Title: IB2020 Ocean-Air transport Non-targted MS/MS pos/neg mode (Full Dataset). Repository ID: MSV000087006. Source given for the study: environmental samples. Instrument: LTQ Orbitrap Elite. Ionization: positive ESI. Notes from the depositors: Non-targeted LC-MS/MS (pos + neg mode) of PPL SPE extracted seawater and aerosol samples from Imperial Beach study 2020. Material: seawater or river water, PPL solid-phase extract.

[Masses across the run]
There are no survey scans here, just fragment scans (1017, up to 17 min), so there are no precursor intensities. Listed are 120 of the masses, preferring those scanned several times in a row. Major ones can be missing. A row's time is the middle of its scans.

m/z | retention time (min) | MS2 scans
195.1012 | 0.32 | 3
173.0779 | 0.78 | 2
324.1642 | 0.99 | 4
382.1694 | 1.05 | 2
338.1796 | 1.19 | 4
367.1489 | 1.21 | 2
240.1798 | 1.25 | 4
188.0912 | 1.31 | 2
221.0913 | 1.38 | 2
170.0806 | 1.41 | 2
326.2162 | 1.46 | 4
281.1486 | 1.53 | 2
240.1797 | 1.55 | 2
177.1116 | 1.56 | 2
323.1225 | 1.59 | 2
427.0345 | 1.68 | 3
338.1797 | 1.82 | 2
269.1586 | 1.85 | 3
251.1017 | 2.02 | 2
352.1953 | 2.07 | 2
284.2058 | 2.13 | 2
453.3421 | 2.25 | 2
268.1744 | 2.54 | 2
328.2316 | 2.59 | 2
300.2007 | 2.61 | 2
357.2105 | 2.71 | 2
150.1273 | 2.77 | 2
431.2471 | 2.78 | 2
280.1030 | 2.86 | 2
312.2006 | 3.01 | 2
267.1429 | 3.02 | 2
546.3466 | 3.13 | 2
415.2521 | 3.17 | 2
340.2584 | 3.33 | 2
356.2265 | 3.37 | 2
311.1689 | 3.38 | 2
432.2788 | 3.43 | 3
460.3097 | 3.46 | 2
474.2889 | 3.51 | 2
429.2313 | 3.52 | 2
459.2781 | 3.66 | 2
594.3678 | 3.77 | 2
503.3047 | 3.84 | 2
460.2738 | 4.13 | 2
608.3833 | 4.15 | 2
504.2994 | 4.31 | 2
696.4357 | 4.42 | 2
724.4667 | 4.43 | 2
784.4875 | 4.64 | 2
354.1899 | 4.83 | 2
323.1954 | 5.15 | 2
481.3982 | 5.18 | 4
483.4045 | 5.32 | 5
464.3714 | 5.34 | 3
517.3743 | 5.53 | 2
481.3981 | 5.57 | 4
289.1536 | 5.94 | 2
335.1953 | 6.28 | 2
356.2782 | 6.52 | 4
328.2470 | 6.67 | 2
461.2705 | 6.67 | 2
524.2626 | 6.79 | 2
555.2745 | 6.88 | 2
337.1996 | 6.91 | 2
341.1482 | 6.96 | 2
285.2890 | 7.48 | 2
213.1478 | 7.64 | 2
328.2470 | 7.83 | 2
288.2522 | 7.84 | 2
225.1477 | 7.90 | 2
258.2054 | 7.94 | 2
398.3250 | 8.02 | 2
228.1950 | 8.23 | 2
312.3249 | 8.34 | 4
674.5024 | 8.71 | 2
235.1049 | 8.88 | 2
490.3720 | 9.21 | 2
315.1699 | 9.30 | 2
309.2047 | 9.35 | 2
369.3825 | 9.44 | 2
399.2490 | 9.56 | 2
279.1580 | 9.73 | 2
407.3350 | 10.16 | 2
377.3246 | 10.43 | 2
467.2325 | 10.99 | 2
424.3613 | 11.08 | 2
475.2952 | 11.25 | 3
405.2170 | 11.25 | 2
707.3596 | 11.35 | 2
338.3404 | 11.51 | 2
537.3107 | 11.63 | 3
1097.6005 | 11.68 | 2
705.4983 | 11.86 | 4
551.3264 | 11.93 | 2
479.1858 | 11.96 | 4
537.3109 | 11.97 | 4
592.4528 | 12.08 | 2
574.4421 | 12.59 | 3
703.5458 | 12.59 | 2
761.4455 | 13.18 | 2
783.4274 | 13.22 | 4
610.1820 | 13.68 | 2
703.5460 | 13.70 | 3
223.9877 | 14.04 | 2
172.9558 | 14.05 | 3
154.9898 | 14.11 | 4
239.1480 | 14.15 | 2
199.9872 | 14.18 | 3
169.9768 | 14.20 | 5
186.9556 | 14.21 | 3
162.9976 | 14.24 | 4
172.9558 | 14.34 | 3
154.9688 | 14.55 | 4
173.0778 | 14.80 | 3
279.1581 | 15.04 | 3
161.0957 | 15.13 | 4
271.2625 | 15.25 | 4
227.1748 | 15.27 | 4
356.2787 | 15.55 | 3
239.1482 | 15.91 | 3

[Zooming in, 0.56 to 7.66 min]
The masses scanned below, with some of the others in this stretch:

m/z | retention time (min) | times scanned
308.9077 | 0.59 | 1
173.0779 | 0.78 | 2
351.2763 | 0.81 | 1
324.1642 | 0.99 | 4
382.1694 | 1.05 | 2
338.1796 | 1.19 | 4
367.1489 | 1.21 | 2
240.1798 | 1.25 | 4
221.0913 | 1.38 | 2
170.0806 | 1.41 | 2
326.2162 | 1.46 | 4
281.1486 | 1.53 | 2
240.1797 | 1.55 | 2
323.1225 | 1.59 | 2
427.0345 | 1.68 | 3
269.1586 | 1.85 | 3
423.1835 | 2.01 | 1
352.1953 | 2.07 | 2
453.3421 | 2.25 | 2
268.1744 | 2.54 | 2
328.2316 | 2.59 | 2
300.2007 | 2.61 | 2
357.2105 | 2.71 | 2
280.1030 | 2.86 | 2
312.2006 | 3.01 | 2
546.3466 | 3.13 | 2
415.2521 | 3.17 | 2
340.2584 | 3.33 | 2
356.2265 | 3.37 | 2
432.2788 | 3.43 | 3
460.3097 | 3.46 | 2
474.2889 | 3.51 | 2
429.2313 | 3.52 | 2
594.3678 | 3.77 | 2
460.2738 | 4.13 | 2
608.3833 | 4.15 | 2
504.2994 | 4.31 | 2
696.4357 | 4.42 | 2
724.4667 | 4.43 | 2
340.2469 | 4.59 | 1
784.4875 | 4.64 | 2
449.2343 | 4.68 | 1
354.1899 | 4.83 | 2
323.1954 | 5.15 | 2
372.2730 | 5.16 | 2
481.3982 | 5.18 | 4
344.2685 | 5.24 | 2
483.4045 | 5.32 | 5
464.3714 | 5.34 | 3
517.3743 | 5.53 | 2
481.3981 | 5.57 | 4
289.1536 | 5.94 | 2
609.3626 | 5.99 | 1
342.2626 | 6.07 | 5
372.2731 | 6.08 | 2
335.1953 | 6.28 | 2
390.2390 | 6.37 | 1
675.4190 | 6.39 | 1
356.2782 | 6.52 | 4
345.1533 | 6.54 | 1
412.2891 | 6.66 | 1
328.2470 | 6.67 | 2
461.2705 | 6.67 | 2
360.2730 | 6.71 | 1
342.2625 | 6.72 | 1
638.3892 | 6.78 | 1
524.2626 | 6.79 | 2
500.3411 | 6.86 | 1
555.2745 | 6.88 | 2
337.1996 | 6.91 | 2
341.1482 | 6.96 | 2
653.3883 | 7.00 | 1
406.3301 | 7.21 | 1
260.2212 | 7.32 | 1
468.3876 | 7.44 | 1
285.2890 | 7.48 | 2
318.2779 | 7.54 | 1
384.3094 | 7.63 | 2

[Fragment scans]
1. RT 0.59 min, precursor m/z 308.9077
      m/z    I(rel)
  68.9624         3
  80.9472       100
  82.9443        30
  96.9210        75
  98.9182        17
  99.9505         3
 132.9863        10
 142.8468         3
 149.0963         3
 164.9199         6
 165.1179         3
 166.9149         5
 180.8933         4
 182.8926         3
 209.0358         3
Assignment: Likely inorganic or metal-containing ion. Confidence 0.80.

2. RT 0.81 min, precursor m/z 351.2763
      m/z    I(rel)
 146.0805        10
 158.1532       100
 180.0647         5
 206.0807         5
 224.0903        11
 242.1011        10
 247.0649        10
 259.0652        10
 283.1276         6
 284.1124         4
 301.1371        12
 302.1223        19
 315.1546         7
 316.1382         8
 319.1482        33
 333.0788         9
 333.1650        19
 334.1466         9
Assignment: Low-mass fragments fit 158.1532 C9H20NO+, 146.0805 C6H12NO3+.

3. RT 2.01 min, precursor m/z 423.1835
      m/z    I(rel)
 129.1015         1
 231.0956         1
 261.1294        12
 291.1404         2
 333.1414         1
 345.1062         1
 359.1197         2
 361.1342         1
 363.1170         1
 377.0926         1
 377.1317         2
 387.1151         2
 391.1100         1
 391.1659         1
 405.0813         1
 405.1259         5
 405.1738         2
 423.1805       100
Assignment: Losses from the precursor: C5H8O4 to 291.1404. Low-mass fragments fit 129.1015 C6H13N2O+.

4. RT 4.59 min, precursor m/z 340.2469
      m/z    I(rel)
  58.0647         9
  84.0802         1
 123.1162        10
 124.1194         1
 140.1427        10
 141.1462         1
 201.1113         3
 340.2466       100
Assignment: Ion formula C19H34NO4+; adduct and structure open. Confidence 1.00.
Peaks:
58.0647 = C3H8N+
84.0802 = C5H10N+
123.1162 = C9H15+
140.1427 = C9H18N+
201.1113 = C10H17O4+
340.2466 = C19H34NO4+ precursor

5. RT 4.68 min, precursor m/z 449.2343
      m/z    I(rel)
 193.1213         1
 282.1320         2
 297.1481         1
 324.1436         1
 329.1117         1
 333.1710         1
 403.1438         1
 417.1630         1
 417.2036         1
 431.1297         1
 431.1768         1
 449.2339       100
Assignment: Ion formula C19H38NaO10+; adduct and structure open. Another ion of the same compound would help confirm this.

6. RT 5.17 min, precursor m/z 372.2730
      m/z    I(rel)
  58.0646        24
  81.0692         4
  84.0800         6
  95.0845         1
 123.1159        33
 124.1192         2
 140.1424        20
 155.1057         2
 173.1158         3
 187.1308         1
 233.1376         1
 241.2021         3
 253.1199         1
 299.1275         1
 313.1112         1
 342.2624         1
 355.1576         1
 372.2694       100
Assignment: Tentative formulas, best first: C20H38NO5+ 0.85. Under C20H38NO5+: assigned product ions: 342.2624 C19H36NO4+, 187.1308 C10H19O3+, 173.1158 C9H17O3+, 155.1057 C9H15O2+, 140.1424 C9H18N+, 123.1159 C9H15+, 84.0800 C5H10N+, 81.0692 C6H9+, 58.0646 C3H8N+.

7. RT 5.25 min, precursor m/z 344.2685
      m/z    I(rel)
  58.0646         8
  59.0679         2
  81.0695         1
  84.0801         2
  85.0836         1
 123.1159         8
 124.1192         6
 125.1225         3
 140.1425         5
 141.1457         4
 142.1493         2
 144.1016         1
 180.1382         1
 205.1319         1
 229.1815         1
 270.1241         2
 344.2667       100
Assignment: Low-mass fragments fit 140.1425 C9H18N+, 123.1159 C9H15+, 84.0801 C5H10N+, 81.0695 C6H9+, 58.0646 C3H8N+. Often a marker: 84.0801 (lysine or pipecolate immonium); isomers are possible.

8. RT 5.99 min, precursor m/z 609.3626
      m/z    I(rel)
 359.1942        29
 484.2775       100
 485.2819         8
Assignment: Tentative composition C34H49N4O6+. Confidence 0.66.
Peaks:
359.1942 = C20H27N2O4+
484.2775 = C27H38N3O5+

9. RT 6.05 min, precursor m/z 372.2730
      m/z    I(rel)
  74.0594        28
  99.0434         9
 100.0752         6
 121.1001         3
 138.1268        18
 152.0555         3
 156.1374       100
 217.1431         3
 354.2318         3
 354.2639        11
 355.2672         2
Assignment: Tentative formulas, best first: C20H38NO5+ 0.96. If right, neutral C20H37NO5, [M+H]+. Under C20H38NO5+: assigned product ions: 156.1374 C9H18NO+, 138.1268 C9H16N+, 100.0752 C5H10NO+, 99.0434 C5H7O2+, 74.0594 C3H8NO+.

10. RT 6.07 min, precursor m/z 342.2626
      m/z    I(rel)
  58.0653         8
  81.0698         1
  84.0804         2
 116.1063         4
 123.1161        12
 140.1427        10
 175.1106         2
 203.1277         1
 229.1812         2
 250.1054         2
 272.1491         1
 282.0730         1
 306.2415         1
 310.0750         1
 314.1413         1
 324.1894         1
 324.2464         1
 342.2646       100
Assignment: Low-mass fragments fit 140.1427 C9H18N+, 123.1161 C9H15+, 116.1063 C6H14NO+, 84.0804 C5H10N+, 81.0698 C6H9+.

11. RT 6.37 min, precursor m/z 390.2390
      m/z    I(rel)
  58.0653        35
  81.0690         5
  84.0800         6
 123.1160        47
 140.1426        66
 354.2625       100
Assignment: Losses from the precursor: HCl to 354.2625. Low-mass fragments fit 140.1426 C9H18N+, 123.1160 C9H15+, 84.0800 C5H10N+.

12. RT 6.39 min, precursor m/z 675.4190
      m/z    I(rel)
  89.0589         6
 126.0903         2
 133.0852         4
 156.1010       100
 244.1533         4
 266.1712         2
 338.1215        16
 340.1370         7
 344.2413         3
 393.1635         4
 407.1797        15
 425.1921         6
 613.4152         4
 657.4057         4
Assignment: Tentative composition C37H59N2O9+. Another ion of the same compound would help confirm this. Confidence 0.57.
Peaks:
156.1010 = C8H14NO2+
338.1215 = C16H20NO7+
340.1370 = C16H22NO7+
393.1635 = C19H25N2O7+
407.1797 = C20H27N2O7+

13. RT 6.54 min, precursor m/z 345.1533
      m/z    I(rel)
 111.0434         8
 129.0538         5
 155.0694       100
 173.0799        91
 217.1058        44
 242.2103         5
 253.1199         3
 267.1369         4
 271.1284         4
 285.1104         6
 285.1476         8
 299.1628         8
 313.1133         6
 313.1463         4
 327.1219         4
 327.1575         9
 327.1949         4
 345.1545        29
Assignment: Ion formula C16H25O8+; adduct and structure open. A better scan would help confirm this. Confidence 0.91.
Peaks:
111.0434 = C6H7O2+
129.0538 = C6H9O3+
155.0694 = C8H11O3+
173.0799 = C8H13O4+
217.1058 = C10H17O5+
345.1545 = C16H25O8+ precursor

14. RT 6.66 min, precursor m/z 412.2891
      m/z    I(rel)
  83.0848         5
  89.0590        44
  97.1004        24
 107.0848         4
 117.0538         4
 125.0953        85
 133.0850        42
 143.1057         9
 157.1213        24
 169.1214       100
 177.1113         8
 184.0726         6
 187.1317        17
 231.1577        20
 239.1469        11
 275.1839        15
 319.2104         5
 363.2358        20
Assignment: Likely formula C19H38O8 ([M+NH4]+, ion C19H42NO8+). Confidence 0.99. Class: Fatty Acyls.
Peaks:
83.0848 = C6H11+
89.0590 = C4H9O2+
97.1004 = C7H13+
107.0848 = C8H11+
125.0953 = C8H13O+
133.0850 = C6H13O3+
143.1057 = C8H15O2+
157.1213 = C9H17O2+
169.1214 = C10H17O2+
177.1113 = C8H17O4+
187.1317 = C10H19O3+
239.1469 = C10H23O6+
319.2104 = C16H31O6+
363.2358 = C18H35O7+

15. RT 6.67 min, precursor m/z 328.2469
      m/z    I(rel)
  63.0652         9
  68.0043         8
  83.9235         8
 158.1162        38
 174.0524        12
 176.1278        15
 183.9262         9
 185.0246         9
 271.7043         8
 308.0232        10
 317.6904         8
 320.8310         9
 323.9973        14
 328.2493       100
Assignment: Tentative composition C18H34NO4+.

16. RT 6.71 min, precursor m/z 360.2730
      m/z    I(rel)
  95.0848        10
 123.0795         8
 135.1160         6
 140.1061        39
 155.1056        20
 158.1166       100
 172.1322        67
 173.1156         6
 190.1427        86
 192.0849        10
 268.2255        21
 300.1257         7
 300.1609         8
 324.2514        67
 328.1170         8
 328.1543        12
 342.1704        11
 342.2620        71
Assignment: Likely formula C19H37NO5 ([M+H]+, ion C19H38NO5+). Confidence 0.94.
Peaks:
95.0848 = C7H11+
123.0795 = C8H11O+
135.1160 = C10H15+
140.1061 = C8H14NO+
155.1056 = C9H15O2+
158.1166 = C8H16NO2+
172.1322 = C9H18NO2+
173.1156 = C9H17O3+
190.1427 = C9H20NO3+
192.0849 = C7H14NO5+
268.2255 = C16H30NO2+ loss of C3H8O3
324.2514 = C19H34NO3+ loss of 2 H2O
342.2620 = C19H36NO4+ loss of H2O

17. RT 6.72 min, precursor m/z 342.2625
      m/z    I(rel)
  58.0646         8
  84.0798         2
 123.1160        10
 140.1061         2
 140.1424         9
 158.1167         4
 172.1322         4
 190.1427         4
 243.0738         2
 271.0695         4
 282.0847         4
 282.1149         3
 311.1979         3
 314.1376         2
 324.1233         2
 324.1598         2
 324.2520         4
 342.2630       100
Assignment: Ion formula C19H36NO4+; adduct and structure open. Confidence 1.00. Class: Fatty Acyls.
Peaks:
58.0646 = C3H8N+
84.0798 = C5H10N+
123.1160 = C9H15+
140.1061 = C8H14NO+
140.1424 = C9H18N+
158.1167 = C8H16NO2+
172.1322 = C9H18NO2+
190.1427 = C9H20NO3+
324.2520 = C19H34NO3+ loss of H2O
342.2630 = C19H36NO4+ precursor

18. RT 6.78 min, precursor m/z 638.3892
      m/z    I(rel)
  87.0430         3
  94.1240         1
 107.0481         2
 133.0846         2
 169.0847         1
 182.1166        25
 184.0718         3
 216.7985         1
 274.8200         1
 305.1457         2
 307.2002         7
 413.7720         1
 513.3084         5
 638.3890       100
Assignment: Tentative composition C35H52N5O6+. Another ion of the same compound would help confirm this. Confidence 0.66.
Peaks:
87.0430 = C4H7O2+
107.0481 = C7H7O+
169.0847 = C9H13O3+
182.1166 = C10H16NO2+
307.2002 = C17H27N2O3+
513.3084 = C33H41N2O3+
638.3890 = C35H52N5O6+ precursor

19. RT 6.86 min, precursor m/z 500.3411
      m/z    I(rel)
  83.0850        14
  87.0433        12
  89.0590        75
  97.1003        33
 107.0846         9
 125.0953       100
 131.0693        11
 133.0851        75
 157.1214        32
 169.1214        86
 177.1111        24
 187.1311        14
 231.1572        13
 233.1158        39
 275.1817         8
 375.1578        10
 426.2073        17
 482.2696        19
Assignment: Likely formula C23H46O10 ([M+NH4]+, ion C23H50NO10+). Confidence 0.96. Class: Fatty Acyls.
Peaks:
83.0850 = C6H11+
87.0433 = C4H7O2+
89.0590 = C4H9O2+
97.1003 = C7H13+
107.0846 = C8H11+
125.0953 = C8H13O+
131.0693 = C6H11O3+
133.0851 = C6H13O3+
157.1214 = C9H17O2+
169.1214 = C10H17O2+
177.1111 = C8H17O4+
187.1311 = C10H19O3+
231.1572 = C12H23O4+
233.1158 = C14H17O3+
Possible structures for C23H46O10 [M+NH4]+ (probability):
0.15 COC(=O)CCCCCCCOCCOCCOCCOCCOCCOCCOCCO (in silico)
0.85 something else

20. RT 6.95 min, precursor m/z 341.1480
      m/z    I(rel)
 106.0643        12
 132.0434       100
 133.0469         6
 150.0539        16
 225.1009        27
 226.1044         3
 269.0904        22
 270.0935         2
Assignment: Ion formula C19H21N2O4+; adduct and structure open. Confidence 0.99.
Peaks:
106.0643 = C7H8N+
132.0434 = C8H6NO+
150.0539 = C8H8NO2+
225.1009 = C14H13N2O+
269.0904 = C15H13N2O3+ loss of C4H8O

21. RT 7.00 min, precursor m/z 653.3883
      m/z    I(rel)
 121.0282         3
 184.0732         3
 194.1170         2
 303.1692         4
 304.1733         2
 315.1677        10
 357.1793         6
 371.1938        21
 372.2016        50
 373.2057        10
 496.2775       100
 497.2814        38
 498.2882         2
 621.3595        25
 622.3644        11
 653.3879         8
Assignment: Likely formula C36H52N4O7 ([M+H]+, ion C36H53N4O7+). Confidence 0.70.
Peaks:
303.1692 = C17H23N2O3+
315.1677 = C18H23N2O3+
357.1793 = C20H25N2O4+
371.1938 = C21H27N2O4+
372.2016 = C21H28N2O4+•
496.2775 = C28H38N3O5+
621.3595 = C35H49N4O6+ loss of CH4O
653.3879 = C36H53N4O7+ precursor

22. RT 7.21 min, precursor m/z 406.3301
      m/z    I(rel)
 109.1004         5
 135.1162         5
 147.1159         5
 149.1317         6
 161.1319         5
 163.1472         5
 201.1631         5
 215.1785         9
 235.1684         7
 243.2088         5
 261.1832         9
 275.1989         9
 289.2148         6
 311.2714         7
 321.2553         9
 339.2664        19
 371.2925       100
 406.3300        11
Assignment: Ion formula C25H44NO3+; adduct and structure open. Confidence 1.00. Class: Steroids and steroid derivatives.
Peaks:
109.1004 = C8H13+
135.1162 = C10H15+
147.1159 = C11H15+
149.1317 = C11H17+
161.1319 = C12H17+
163.1472 = C12H19+
201.1631 = C15H21+
215.1785 = C16H23+
235.1684 = C15H23O2+
243.2088 = C18H27+
261.1832 = C17H25O2+
275.1989 = C18H27O2+
289.2148 = C19H29O2+
311.2714 = C23H35+
321.2553 = C24H33+
339.2664 = C24H35O+
371.2925 = C25H39O2+ loss of H2O + NH3
406.3300 = C25H44NO3+ precursor

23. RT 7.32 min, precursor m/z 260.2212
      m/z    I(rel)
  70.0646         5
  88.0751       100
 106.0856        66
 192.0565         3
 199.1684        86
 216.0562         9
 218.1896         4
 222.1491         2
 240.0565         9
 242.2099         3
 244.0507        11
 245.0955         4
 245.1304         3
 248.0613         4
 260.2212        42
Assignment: Likely formula C14H29NO3 ([M+H]+, ion C14H30NO3+). Confidence 0.99. Class: Fatty Acyls.
Peaks:
70.0646 = C4H8N+
88.0751 = C4H10NO+
106.0856 = C4H12NO2+
199.1684 = C12H23O2+ loss of C2H7NO
260.2212 = C14H30NO3+ precursor

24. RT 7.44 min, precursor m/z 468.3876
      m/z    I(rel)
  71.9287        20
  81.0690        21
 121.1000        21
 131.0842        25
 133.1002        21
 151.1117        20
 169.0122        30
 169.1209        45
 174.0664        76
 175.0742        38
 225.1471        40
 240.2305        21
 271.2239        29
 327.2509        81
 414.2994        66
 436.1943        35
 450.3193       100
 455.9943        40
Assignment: Tentative composition C24H54NO7+. Another ion of the same compound would help confirm this.

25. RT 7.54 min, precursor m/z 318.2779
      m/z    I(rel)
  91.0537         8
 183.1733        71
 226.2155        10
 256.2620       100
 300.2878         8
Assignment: Ion formula C21H36NO+; adduct and structure open.

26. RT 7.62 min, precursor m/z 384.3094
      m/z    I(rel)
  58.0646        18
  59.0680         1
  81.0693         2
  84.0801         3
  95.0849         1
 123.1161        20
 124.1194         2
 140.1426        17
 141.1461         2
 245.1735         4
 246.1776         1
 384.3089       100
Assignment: Ion formula C22H42NO4+; adduct and structure open. Confidence 1.00. Class: Fatty Acyls.
Peaks:
58.0646 = C3H8N+
81.0693 = C6H9+
84.0801 = C5H10N+
123.1161 = C9H15+
140.1426 = C9H18N+
245.1735 = C13H25O4+
384.3089 = C22H42NO4+ precursor

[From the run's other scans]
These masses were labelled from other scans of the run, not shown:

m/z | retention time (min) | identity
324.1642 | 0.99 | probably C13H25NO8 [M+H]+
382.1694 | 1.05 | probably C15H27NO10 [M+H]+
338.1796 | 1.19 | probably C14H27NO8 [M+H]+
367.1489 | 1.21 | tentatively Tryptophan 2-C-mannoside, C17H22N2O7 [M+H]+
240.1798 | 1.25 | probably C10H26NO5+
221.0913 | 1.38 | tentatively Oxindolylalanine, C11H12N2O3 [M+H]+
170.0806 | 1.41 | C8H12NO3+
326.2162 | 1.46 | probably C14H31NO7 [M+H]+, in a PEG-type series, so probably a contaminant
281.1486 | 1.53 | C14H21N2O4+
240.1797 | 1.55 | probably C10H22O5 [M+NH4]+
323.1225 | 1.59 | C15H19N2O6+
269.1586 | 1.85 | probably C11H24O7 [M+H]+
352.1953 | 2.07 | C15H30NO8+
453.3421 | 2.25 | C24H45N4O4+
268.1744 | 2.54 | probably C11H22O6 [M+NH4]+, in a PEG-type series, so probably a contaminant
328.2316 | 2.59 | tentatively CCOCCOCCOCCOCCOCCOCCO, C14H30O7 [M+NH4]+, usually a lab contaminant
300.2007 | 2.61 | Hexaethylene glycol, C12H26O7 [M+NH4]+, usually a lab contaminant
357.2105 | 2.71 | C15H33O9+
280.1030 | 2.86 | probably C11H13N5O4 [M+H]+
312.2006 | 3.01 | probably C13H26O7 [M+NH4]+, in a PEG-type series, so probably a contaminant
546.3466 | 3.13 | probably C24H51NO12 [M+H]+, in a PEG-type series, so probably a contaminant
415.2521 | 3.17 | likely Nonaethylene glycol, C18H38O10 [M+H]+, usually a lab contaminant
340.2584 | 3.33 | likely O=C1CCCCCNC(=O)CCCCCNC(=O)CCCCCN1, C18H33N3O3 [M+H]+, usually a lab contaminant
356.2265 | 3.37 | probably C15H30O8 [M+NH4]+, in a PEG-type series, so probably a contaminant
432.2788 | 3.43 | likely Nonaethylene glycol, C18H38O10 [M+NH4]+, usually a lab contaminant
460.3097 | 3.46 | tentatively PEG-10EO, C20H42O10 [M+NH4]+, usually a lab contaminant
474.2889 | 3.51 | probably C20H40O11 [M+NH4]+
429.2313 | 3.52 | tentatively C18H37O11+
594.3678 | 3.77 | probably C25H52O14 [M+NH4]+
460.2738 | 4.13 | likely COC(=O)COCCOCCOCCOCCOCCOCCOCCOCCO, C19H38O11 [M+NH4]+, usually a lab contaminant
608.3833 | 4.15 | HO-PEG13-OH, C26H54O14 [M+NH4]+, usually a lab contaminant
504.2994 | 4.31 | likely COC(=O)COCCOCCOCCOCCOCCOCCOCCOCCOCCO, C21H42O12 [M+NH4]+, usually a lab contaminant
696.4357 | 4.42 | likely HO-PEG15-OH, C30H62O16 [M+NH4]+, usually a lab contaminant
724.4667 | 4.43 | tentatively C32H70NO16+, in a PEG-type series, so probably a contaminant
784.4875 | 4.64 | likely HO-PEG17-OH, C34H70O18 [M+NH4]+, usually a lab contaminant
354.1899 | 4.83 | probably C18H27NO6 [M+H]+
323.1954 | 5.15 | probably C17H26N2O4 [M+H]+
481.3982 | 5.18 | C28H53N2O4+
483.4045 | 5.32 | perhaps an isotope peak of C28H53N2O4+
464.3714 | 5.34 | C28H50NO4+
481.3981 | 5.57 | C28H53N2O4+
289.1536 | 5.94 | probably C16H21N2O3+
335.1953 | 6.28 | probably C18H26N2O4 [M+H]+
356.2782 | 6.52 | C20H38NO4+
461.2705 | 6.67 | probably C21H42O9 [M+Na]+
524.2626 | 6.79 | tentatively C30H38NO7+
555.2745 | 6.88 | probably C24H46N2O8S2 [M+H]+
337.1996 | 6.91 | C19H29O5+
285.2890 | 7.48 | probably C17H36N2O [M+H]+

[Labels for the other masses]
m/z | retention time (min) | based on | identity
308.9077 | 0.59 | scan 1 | probably an inorganic or metal-containing ion
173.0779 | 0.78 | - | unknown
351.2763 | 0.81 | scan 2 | unknown
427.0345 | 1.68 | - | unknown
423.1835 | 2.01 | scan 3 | unknown
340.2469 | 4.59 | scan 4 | C19H34NO4+
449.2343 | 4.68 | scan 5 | probably C19H38NaO10+
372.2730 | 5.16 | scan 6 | unknown
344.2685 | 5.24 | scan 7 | unknown
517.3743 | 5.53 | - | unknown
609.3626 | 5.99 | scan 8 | tentatively C34H49N4O6+
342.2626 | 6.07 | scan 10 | unknown
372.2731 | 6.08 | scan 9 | unknown
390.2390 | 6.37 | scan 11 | unknown
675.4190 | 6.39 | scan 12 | tentatively C37H59N2O9+
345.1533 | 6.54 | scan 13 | probably C16H25O8+
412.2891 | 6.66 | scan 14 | probably C19H38O8 [M+NH4]+
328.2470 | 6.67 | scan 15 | tentatively C18H34NO4+
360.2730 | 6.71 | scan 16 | probably C19H37NO5 [M+H]+
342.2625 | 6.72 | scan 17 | C19H36NO4+
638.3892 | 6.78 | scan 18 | tentatively C35H52N5O6+
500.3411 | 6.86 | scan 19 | probably C23H46O10 [M+NH4]+
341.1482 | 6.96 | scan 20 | C19H21N2O4+
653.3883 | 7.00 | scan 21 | probably C36H52N4O7 [M+H]+
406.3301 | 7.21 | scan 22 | C25H44NO3+
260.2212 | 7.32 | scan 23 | probably C14H29NO3 [M+H]+
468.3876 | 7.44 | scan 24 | tentatively C24H54NO7+
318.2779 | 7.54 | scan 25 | probably C21H36NO+
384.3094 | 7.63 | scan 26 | C22H42NO4+